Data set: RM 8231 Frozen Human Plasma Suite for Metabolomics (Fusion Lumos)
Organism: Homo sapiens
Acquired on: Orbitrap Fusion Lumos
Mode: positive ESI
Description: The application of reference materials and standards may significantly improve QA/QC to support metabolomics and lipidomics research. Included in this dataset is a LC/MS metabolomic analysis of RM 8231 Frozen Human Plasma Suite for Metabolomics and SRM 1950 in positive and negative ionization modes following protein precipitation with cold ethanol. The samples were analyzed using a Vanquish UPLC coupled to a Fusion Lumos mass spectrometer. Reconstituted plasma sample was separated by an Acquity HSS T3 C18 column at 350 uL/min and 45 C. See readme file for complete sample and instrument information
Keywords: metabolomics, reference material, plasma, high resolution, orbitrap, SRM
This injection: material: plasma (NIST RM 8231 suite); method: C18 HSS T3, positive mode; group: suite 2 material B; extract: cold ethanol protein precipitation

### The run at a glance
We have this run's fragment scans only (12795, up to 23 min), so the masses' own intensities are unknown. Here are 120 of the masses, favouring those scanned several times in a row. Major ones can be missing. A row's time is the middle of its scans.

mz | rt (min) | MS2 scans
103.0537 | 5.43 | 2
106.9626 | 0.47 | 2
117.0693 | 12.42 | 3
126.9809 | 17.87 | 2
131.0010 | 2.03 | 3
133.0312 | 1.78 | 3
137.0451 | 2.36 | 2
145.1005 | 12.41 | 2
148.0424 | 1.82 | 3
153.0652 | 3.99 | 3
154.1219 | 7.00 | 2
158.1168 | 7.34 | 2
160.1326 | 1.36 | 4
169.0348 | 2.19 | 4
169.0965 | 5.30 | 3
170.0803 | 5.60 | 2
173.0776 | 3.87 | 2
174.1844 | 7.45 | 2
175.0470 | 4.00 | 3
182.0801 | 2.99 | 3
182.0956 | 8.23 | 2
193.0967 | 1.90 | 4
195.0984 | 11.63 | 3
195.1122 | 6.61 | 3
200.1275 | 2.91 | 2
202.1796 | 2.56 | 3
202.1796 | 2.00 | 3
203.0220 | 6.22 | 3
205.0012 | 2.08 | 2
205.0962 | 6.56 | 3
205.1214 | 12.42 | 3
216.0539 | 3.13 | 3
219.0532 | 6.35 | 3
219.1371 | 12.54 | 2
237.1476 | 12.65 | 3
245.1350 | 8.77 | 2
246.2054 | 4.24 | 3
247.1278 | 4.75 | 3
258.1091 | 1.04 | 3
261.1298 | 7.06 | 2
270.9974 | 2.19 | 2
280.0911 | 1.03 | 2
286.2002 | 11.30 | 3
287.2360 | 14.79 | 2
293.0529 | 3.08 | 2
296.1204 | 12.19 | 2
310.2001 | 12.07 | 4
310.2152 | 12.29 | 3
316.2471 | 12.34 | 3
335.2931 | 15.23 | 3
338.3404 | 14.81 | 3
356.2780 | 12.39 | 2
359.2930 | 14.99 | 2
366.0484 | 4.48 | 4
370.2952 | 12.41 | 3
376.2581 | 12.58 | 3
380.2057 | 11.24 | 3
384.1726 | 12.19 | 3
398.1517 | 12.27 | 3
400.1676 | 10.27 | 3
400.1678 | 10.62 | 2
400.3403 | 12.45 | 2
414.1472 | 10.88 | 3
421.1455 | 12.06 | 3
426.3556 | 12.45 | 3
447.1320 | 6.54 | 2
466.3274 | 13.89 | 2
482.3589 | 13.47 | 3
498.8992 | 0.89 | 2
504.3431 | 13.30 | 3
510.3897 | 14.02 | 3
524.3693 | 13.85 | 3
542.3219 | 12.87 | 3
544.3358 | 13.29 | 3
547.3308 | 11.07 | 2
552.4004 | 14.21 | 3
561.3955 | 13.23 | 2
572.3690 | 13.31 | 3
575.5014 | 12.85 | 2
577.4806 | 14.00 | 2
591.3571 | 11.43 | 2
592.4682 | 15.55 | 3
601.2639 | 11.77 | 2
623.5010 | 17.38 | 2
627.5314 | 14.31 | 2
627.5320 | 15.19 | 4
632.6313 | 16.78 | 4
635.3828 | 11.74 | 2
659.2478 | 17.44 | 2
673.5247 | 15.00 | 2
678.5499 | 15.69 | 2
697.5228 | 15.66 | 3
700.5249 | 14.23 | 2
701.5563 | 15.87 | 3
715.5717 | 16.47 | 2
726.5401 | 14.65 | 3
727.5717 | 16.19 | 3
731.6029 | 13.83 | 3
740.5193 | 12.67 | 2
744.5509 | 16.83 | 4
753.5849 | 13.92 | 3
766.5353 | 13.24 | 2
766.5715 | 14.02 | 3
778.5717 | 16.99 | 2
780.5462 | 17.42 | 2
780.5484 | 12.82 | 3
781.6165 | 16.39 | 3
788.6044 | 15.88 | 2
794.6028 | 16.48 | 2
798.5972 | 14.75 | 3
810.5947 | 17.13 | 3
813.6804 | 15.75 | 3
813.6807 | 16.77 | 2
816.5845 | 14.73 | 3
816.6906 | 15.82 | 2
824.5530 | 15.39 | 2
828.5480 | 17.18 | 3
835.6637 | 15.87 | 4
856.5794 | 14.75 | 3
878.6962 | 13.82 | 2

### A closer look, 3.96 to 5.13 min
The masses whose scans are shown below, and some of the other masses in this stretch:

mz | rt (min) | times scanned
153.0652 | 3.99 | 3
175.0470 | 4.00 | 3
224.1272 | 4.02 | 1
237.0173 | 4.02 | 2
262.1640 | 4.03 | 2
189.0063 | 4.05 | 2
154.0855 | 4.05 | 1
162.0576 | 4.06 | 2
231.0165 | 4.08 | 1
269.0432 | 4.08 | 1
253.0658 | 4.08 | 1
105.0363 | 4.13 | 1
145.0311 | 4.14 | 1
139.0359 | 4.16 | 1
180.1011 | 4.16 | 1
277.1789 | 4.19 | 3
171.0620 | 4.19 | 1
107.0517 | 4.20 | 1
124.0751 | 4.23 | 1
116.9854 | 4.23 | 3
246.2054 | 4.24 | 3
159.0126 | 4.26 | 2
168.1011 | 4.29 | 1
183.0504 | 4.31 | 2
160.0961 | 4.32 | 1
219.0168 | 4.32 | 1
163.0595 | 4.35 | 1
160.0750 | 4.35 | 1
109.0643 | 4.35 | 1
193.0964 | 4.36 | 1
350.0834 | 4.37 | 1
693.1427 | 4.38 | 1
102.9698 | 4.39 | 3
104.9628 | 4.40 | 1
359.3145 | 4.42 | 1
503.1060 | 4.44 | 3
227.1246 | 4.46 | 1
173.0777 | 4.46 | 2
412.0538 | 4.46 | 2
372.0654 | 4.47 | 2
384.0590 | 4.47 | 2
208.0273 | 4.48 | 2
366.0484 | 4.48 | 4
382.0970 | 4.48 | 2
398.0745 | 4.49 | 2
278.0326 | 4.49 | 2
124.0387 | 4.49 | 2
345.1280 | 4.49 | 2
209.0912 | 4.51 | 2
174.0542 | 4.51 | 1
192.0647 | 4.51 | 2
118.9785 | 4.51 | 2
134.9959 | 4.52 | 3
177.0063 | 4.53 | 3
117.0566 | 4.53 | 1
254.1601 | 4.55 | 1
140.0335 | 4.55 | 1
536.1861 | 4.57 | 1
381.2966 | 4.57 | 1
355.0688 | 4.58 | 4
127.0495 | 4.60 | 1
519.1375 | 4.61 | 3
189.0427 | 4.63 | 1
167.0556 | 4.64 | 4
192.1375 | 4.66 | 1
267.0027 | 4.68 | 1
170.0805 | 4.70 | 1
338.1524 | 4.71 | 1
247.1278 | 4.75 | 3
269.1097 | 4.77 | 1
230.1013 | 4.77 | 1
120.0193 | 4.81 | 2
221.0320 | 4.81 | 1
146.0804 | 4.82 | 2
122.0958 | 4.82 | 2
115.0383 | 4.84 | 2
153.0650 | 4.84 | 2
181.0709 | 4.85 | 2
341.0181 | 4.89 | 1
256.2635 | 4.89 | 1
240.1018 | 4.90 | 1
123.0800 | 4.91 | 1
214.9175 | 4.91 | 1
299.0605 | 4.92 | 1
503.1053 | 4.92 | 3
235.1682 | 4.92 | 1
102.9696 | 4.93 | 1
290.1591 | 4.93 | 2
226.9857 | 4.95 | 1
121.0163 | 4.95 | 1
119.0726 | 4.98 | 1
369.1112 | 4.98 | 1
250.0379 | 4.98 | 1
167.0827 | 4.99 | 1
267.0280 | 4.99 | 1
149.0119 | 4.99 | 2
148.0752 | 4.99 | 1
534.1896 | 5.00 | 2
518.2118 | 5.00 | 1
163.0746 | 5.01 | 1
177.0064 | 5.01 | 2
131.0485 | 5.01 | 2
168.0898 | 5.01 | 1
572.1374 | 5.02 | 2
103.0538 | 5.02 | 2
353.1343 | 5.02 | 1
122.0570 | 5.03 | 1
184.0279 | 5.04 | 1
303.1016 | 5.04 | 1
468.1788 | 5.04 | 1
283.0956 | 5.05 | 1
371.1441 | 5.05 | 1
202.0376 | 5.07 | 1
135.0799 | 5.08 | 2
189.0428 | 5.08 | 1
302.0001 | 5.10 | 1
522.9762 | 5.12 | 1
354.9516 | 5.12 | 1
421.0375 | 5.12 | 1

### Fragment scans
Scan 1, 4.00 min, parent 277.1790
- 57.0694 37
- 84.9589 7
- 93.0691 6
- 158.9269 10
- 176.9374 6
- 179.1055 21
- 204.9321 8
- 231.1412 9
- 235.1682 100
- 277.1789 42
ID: C17H25O3+; most likely C17H24O3 as [M+H]+. No structure assigned. Confidence 0.77.
Candidates for C17H24O3 [M+H]+, with the chance of each:
  (2,6-ditert-butyl-4-formylphenyl) acetate, CC(=O)Oc1c(C(C)(C)C)cc(C=O)cc1C(C)(C)C, p=0.28
  (2,4-ditert-butyl-6-formylphenyl) acetate, CC(=O)Oc1c(C=O)cc(C(C)(C)C)cc1C(C)(C)C, p=0.05
  (3,6-ditert-butyl-2-formylphenyl) acetate, CC(=O)Oc1c(C(C)(C)C)ccc(C(C)(C)C)c1C=O, p=0.03
  CC(=O)OC=C1C=C(C(C)(C)C)C(=O)C(C(C)(C)C)=C1, p=0.03
  other, p=0.61
Peak assignments:
  277.1789: C17H25O3+ (precursor)
  235.1682: C15H23O2+ loss of C2H2O
  179.1055: C11H15O2+ loss of C6H10O
  93.0691: C7H9+
  57.0694: C4H9+

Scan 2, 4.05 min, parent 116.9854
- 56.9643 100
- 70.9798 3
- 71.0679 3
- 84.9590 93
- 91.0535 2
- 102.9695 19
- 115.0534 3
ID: Reads as inorganic or metal-containing ion. Confidence 0.80.

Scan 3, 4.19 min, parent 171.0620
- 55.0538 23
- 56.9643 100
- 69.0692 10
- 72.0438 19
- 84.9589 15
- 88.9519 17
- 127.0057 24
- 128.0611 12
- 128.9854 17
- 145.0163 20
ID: Best ion formula, uncertain: C6H12NaO4+. Much of the strong signal is not assigned to this ion.

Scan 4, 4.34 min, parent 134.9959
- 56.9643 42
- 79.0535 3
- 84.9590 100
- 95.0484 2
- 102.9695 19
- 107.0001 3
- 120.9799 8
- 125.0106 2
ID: Reads as calcium adduct ion (CaC2H7O4+). Confidence 0.78.

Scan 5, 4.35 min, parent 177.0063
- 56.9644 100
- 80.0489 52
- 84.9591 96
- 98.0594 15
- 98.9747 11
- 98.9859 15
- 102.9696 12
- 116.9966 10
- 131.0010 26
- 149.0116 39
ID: Reads as calcium adduct ion (CaC4H9O5+). Confidence 0.90.

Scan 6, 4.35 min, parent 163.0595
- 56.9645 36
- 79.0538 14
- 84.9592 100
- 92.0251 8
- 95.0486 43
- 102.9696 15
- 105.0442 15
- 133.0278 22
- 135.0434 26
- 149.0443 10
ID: Best ion formula, uncertain: C6H11O5+. Much of the strong signal is not assigned to this ion.

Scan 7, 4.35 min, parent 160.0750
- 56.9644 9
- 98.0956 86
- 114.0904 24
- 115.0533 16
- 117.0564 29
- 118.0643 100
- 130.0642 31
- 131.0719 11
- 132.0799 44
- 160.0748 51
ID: [M+H]+ of C10H9NO; probably Indole-3-acetaldehyde, O=CCc1c[nH]c2ccccc12 or a near isomer. Confidence 0.72.
Candidates for C10H9NO [M+H]+, with the chance of each:
  Indole-3-acetaldehyde, O=CCc1c[nH]c2ccccc12, p=0.38
  other, p=0.62
Peak assignments:
  160.0748: C10H10NO+ (precursor)
  132.0799: C9H10N+ loss of CO
  131.0719: C9H9N+•
  130.0642: C9H8N+ loss of CH2O
  118.0643: C8H8N+ loss of C2H2O
  117.0564: C8H7N+•
  115.0533: C9H7+ loss of CH3NO

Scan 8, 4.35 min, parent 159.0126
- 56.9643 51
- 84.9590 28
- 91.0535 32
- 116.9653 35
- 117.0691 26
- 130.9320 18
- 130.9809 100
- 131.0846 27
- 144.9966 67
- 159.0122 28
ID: Mass differences fit C2H4 to 130.9809, C3H6 to 116.9653.

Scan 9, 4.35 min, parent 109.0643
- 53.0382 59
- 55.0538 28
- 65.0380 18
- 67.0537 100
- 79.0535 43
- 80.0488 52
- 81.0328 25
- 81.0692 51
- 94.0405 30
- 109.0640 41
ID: C7H9O+; most likely C7H8O as [M+H]+. No structure assigned. Confidence 0.84.
Peak assignments:
  109.0640: C7H9O+ (precursor)
  94.0405: C6H6O+•
  81.0692: C6H9+ loss of CO
  81.0328: C5H5O+ loss of C2H4
  79.0535: C6H7+ loss of CH2O
  67.0537: C5H7+ loss of C2H2O
  65.0380: C5H5+ loss of C2H4O
  55.0538: C4H7+ loss of C3H2O
  53.0382: C4H5+ loss of C3H4O

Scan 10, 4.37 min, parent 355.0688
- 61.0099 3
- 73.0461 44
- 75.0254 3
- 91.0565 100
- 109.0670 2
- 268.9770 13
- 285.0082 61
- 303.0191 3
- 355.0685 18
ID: Reads as siloxane background ion. Confidence 0.95.

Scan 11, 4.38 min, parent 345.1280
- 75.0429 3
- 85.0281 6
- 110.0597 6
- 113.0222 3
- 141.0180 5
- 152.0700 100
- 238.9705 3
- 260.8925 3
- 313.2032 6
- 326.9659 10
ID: Acetaminophen glucuronide, CC(=O)Nc1ccc(OC2OC(C(=O)O)C(O)C(O)C2O)cc1 or a close isomer (C14H17NO8, [M+NH4]+). Confidence 0.93. Likely class: Organooxygen compounds.
Peak assignments:
  152.0700: C8H10NO2+
  141.0180: C6H5O4+
  110.0597: C6H8NO+
  85.0281: C4H5O2+

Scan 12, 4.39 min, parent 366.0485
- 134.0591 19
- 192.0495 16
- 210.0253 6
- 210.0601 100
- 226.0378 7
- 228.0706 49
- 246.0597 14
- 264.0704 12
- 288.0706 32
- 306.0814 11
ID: Unknown.

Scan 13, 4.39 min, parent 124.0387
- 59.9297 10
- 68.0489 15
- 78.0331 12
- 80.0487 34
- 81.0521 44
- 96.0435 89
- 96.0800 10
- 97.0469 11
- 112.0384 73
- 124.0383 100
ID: C6H6NO2+; most likely C6H5NO2 as [M+H]+. No structure assigned. Confidence 0.81.
Peak assignments:
  124.0383: C6H6NO2+ (precursor)
  96.0435: C5H6NO+ loss of CO
  80.0487: C5H6N+ loss of CO2
  78.0331: C5H4N+ loss of CH2O2
  68.0489: C4H6N+ loss of C2O2

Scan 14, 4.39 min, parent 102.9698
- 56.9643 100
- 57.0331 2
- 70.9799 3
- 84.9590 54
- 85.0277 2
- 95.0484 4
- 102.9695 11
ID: Reads as calcium adduct ion (CaCH3O3+). Confidence 0.91.

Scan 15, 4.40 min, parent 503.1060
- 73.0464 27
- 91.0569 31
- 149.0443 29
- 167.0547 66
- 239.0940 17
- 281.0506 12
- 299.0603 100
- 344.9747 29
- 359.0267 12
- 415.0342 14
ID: Small ions: 167.0547 C6H7N4O2+, 149.0443 C6H5N4O+.

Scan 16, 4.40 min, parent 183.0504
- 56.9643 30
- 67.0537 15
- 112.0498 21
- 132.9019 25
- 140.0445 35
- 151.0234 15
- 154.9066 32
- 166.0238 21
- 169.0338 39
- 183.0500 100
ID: C6H7N4O3+; most likely C6H6N4O3 as [M+H]+. No structure assigned.

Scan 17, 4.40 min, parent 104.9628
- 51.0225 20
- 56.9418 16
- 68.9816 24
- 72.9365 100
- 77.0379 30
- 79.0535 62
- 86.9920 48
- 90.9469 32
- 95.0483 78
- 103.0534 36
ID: Mass differences fit CH4O to 72.9365.

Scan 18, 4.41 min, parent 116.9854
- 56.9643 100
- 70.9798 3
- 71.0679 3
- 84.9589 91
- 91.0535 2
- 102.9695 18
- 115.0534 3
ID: Reads as inorganic or metal-containing ion. Confidence 0.80.

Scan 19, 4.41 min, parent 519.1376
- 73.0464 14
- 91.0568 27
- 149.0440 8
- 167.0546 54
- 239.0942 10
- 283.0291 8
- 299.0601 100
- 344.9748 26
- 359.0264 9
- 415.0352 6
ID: Reads as siloxane background ion. Confidence 0.95.

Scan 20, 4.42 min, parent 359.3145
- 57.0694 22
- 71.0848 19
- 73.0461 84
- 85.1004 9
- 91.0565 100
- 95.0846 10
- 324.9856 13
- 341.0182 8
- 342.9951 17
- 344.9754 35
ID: The ion is C21H43O4+. Much of the strong signal is not assigned to this ion.

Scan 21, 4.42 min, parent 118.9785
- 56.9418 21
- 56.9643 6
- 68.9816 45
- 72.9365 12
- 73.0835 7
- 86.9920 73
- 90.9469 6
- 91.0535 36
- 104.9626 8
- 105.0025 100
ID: Reads as iron adduct ion (FeC2H7O2+). Confidence 0.97.

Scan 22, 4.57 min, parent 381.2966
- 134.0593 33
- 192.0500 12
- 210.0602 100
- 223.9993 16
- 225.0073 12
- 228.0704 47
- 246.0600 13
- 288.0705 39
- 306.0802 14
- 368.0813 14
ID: The ion is C21H42NaO4+. Another ion of the same compound would help confirm this. Much of the strong signal is not assigned to this ion.

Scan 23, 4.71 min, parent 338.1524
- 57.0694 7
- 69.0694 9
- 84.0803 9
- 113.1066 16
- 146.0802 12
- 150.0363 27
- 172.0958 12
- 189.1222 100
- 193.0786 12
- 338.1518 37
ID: C16H24N3O3S+; most likely C16H23N3O3S as [M+H]+. No structure assigned. Confidence 0.93.
Peak assignments:
  338.1518: C16H24N3O3S+ (precursor)
  193.0786: C10H13N2S+
  189.1222: C8H17N2O3+
  172.0958: C8H14NO3+
  150.0363: C8H8NS+
  146.0802: C6H12NO3+
  113.1066: C6H13N2+
  84.0803: C5H10N+
  69.0694: C5H9+
  57.0694: C4H9+

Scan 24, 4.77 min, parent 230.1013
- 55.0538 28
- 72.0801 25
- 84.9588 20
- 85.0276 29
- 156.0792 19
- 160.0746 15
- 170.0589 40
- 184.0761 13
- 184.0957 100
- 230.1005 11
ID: The ion is C10H16NO5+. Confidence 1.00.
Candidates for C10H15NO5 [M+H]+, with the chance of each:
  CC(C)C(NC(=O)C1=COCCO1)C(=O)O, p=0.53
  CC(C)C(NC(=O)C1CCC(=O)O1)C(=O)O (in silico), p=0.03
  other, p=0.44
Peak assignments:
  230.1005: C10H16NO5+ (precursor)
  184.0957: C9H14NO3+ loss of CH2O2
  85.0276: C4H5O2+
  72.0801: C4H10N+
  55.0538: C4H7+

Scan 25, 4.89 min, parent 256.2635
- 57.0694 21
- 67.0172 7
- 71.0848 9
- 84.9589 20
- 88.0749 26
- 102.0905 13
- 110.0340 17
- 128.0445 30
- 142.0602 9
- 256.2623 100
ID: Best ion formula, uncertain: C16H34NO+. A better scan would help confirm this.

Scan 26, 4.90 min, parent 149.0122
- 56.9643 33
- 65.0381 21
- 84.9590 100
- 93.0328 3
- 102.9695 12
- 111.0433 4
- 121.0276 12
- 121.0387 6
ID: Mass differences fit C2H6O to 102.9695.

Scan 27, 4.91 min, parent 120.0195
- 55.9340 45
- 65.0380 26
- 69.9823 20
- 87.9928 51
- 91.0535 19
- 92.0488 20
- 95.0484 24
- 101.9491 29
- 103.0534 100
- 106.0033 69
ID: Mass differences fit CH4O to 87.9928. Small ions: 65.0380 C5H5+.

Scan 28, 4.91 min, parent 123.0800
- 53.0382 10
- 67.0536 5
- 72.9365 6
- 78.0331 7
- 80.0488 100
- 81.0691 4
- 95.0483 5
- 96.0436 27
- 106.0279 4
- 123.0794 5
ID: Best ion formula, uncertain: C8H11O+. Another ion of the same compound would help confirm this. Much of the strong signal is not assigned to this ion.

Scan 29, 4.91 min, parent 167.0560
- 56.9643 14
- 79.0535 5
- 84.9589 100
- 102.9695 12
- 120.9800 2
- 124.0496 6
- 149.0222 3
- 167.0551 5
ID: Best ion formula, uncertain: C6H7N4O2+. A better scan would help confirm this. Much of the strong signal is not assigned to this ion.

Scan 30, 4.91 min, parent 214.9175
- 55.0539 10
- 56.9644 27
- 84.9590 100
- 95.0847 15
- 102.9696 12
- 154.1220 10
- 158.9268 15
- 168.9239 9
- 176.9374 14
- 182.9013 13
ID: Unknown.

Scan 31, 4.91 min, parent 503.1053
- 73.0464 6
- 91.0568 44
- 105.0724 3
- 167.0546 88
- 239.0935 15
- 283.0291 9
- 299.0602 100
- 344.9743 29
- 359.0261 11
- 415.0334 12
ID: Reads as siloxane background ion. Confidence 0.95.

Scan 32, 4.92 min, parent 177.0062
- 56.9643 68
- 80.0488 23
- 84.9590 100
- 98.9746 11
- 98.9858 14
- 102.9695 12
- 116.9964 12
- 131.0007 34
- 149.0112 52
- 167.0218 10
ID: Reads as calcium adduct ion (CaC4H9O5+). Confidence 0.90.

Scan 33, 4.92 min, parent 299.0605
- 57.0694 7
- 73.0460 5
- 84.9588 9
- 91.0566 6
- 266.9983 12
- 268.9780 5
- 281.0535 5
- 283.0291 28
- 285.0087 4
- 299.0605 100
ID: Small ions: 57.0694 C4H9+.

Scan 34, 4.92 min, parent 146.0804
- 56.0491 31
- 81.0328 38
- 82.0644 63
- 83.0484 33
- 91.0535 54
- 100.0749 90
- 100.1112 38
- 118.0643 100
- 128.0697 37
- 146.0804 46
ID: Best ion formula, uncertain: C6H12NO3+. Confidence 0.51.
Peak assignments:
  146.0804: C6H12NO3+ (precursor)
  128.0697: C6H10NO2+ loss of H2O
  100.0749: C5H10NO+ loss of CH2O2
  83.0484: C5H7O+ loss of CH5NO2
  82.0644: C5H8N+ loss of CH2O2 + H2O
  81.0328: C5H5O+
  56.0491: C3H6N+ loss of C3H6O3

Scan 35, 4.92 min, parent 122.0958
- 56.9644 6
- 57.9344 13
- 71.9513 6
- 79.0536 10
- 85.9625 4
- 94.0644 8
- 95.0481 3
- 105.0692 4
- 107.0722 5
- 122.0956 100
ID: C8H12N+; most likely C8H11N as [M+H]+. No structure assigned.

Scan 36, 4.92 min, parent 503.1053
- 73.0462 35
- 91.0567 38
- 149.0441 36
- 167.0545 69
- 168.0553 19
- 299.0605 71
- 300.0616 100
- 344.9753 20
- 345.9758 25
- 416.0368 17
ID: Reads as siloxane background ion. Confidence 0.95.

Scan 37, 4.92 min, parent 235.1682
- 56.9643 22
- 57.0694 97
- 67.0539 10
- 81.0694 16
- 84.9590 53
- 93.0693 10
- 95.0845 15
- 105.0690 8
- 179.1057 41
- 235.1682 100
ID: Tentatively 3,5-Ditert-butyl-4-hydroxybenzaldehyde, CC(C)(C)c1cc(C=O)cc(C(C)(C)C)c1O or a related isomer (C15H22O2, [M+H]+). Confidence 0.53.
Candidates for C15H22O2 [M+H]+, with the chance of each:
  3,5-Ditert-butyl-4-hydroxybenzaldehyde, CC(C)(C)c1cc(C=O)cc(C(C)(C)C)c1O, p=0.36
  3,5-Di-tert-butylsalicylaldehyde, CC(C)(C)c1cc(C=O)c(O)c(C(C)(C)C)c1, p=0.12
  other, p=0.52
Peak assignments:
  235.1682: C15H23O2+ (precursor)
  179.1057: C11H15O2+ loss of C4H8
  105.0690: C8H9+
  95.0845: C7H11+
  93.0693: C7H9+
  81.0694: C6H9+
  67.0539: C5H7+
  57.0694: C4H9+

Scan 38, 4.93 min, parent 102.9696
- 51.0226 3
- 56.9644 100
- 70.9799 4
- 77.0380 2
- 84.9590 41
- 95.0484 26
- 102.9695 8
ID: Reads as calcium adduct ion (CaCH3O3+). Confidence 0.91.

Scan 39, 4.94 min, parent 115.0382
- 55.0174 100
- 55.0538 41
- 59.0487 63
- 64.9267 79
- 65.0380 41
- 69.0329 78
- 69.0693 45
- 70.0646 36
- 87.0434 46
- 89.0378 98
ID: Mass differences fit CO to 87.0434, CH2O2 to 69.0329, C2H4O2 to 55.0174. Small ions: 87.0434 C4H7O2+, 69.0329 C4H5O+, 65.0380 C5H5+, 59.0487 C3H7O+, 55.0538 C4H7+, 55.0174 C3H3O+.

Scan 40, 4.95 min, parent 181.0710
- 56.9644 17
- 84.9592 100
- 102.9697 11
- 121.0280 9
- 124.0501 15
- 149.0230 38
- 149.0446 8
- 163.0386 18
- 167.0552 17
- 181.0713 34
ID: Best ion formula, uncertain: C7H9N4O2+. A better scan would help confirm this. Much of the strong signal is not assigned to this ion.

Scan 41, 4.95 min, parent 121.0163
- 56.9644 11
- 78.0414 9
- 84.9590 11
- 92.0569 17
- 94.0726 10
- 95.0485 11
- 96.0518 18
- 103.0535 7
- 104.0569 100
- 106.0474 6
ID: Reads as calcium adduct ion (CaC2H9O3+). A better scan would help confirm this. Confidence 0.82.

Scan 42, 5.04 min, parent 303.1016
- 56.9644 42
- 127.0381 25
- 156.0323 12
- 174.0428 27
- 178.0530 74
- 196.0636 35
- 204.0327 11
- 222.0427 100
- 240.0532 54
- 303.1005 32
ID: Reads as calcium adduct ion (CaC14H19N2O3+). Confidence 0.52.

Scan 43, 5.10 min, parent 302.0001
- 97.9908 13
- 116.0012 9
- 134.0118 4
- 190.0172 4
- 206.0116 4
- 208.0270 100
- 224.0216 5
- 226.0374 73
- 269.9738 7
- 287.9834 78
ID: No confident match or formula.

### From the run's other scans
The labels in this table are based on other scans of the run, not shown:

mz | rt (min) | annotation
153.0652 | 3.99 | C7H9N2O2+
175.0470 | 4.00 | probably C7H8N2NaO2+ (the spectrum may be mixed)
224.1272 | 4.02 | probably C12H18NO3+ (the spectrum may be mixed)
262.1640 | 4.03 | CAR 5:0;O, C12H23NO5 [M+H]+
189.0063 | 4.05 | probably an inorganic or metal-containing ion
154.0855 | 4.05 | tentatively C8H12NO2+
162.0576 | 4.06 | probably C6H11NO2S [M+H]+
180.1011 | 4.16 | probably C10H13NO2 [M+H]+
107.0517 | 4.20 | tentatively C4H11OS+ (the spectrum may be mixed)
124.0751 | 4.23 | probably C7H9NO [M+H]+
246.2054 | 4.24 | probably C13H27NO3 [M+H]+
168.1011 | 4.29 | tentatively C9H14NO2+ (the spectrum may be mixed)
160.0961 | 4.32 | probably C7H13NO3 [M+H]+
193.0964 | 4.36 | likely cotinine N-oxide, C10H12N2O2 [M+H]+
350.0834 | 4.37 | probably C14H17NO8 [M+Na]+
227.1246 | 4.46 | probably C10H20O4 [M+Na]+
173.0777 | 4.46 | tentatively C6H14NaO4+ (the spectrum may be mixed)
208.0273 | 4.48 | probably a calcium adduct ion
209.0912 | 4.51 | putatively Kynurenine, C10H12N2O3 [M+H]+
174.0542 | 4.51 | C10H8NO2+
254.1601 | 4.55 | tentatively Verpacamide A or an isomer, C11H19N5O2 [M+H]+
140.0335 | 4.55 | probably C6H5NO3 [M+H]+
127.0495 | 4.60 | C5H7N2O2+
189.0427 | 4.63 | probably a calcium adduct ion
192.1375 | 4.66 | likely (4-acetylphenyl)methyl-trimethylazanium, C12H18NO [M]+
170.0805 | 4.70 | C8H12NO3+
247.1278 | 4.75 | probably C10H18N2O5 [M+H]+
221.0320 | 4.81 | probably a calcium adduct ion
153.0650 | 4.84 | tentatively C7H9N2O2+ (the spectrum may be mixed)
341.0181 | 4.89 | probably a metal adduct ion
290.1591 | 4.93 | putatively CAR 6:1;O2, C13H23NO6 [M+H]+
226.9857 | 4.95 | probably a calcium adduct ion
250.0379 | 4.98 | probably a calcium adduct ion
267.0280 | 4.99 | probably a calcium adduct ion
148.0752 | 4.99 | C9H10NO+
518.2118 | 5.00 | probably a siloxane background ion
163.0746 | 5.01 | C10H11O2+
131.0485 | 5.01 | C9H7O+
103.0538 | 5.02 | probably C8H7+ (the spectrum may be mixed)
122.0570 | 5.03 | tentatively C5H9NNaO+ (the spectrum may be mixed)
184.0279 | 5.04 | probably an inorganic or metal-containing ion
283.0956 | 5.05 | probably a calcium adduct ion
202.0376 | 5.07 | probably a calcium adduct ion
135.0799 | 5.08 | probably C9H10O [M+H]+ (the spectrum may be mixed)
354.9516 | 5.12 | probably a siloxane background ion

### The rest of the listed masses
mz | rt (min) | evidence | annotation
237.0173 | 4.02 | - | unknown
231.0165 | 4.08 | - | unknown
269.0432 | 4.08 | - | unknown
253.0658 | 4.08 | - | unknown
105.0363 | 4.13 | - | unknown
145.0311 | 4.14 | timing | probably [M+H-NH3]+ of the molecule that gives 162.0576 (C6H11NO2S)
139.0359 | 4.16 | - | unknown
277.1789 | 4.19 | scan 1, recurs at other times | probably C17H24O3 [M+H]+ (perhaps background, or a peak's tail)
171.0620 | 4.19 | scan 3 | tentatively C6H12NaO4+ (the spectrum may be mixed)
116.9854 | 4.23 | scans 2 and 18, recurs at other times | probably an inorganic or metal-containing ion (perhaps background, or a peak's tail)
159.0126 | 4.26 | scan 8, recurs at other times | unknown (perhaps background, or a peak's tail)
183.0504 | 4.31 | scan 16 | probably C6H6N4O3 [M+H]+
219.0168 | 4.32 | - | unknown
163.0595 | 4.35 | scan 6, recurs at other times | tentatively C6H11O5+ (the spectrum may be mixed) (perhaps background, or a peak's tail)
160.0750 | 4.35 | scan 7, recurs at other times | likely Indole-3-acetaldehyde or an isomer, C10H9NO [M+H]+ (perhaps background, or a peak's tail)
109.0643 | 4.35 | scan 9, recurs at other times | probably C7H8O [M+H]+ (perhaps background, or a peak's tail)
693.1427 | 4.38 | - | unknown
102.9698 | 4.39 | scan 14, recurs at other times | probably a calcium adduct ion (perhaps background, or a peak's tail)
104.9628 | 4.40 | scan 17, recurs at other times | unknown (perhaps background, or a peak's tail)
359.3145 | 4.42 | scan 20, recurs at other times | probably C21H43O4+ (the spectrum may be mixed) (perhaps background, or a peak's tail)
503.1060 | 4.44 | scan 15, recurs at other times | unknown (perhaps background, or a peak's tail)
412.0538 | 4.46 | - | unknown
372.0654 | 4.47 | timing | probably [M+2Na-H]+ of the molecule that gives 345.1280 (Acetaminophen glucuronide or an isomer)
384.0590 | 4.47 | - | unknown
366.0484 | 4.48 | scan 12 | unknown
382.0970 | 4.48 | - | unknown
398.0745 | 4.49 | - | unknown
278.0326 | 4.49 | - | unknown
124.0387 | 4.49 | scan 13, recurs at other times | probably C6H5NO2 [M+H]+ (perhaps background, or a peak's tail)
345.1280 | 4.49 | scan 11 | Acetaminophen glucuronide or an isomer, C14H17NO8 [M+NH4]+
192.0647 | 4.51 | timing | probably [M+H-NH3]+ of the molecule that gives 209.0912 (putatively Kynurenine)
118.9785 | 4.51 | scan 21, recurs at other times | probably an iron adduct ion (perhaps background, or a peak's tail)
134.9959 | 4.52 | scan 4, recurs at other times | probably a calcium adduct ion (perhaps background, or a peak's tail)
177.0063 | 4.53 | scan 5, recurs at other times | probably a calcium adduct ion (perhaps background, or a peak's tail)
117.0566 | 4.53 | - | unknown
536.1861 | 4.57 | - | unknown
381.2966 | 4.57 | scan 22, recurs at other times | probably C21H42NaO4+ (the spectrum may be mixed) (perhaps background, or a peak's tail)
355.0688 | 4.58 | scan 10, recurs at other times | probably a siloxane background ion (perhaps background, or a peak's tail)
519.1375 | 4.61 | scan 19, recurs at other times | probably a siloxane background ion (perhaps background, or a peak's tail)
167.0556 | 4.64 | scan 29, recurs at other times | tentatively C6H7N4O2+ (the spectrum may be mixed) (perhaps background, or a peak's tail)
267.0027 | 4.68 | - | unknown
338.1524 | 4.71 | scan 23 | probably C16H23N3O3S [M+H]+
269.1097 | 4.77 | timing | probably [M+Na]+ of the molecule that gives 247.1278 (C10H18N2O5)
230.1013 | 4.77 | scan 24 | C10H16NO5+
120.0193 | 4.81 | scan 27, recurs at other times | unknown (perhaps background, or a peak's tail)
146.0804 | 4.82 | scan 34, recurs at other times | tentatively C6H12NO3+ (perhaps background, or a peak's tail)
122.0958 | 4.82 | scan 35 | probably C8H11N [M+H]+
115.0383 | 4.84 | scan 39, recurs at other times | unknown (perhaps background, or a peak's tail)
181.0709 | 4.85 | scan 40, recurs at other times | tentatively C7H9N4O2+ (the spectrum may be mixed) (perhaps background, or a peak's tail)
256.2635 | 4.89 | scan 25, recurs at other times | tentatively C16H34NO+ (perhaps background, or a peak's tail)
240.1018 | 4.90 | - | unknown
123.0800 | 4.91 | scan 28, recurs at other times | tentatively C8H11O+ (the spectrum may be mixed) (perhaps background, or a peak's tail)
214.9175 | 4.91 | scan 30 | unknown
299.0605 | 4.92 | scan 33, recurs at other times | unknown (perhaps background, or a peak's tail)
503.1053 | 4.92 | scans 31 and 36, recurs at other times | probably a siloxane background ion (perhaps background, or a peak's tail)
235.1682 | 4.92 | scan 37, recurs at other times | tentatively 3,5-Ditert-butyl-4-hydroxybenzaldehyde or an isomer, C15H22O2 [M+H]+, usually a lab contaminant (perhaps background, or a peak's tail)
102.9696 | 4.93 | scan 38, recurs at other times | probably a calcium adduct ion (perhaps background, or a peak's tail)
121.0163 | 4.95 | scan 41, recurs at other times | probably a calcium adduct ion (perhaps background, or a peak's tail)
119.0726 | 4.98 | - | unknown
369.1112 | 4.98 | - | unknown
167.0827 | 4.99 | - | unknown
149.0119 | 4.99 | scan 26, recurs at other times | unknown (perhaps background, or a peak's tail)
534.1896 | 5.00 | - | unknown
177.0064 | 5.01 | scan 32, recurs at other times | probably a calcium adduct ion (perhaps background, or a peak's tail)
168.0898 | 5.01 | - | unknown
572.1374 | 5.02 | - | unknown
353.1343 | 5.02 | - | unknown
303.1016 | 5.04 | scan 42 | probably a calcium adduct ion
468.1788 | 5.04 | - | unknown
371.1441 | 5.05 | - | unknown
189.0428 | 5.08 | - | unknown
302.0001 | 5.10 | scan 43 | unknown
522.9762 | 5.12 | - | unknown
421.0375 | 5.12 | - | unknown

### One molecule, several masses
- At 4.06 min, 2 masses probably come from one molecule, C6H11NO2S: 162.0576 [M+H]+ and 145.0311 [M+H-NH3]+.
- At 4.49 min, 2 masses probably come from one molecule, Acetaminophen glucuronide or an isomer (C14H17NO8): 345.1280 [M+NH4]+ and 372.0654 [M+2Na-H]+.
- At 4.51 min, 2 masses probably come from one molecule, putatively Kynurenine (C10H12N2O3): 209.0912 [M+H]+ and 192.0647 [M+H-NH3]+.
- At 4.75 min, 2 masses probably come from one molecule, C10H18N2O5: 247.1278 [M+H]+ and 269.1097 [M+Na]+.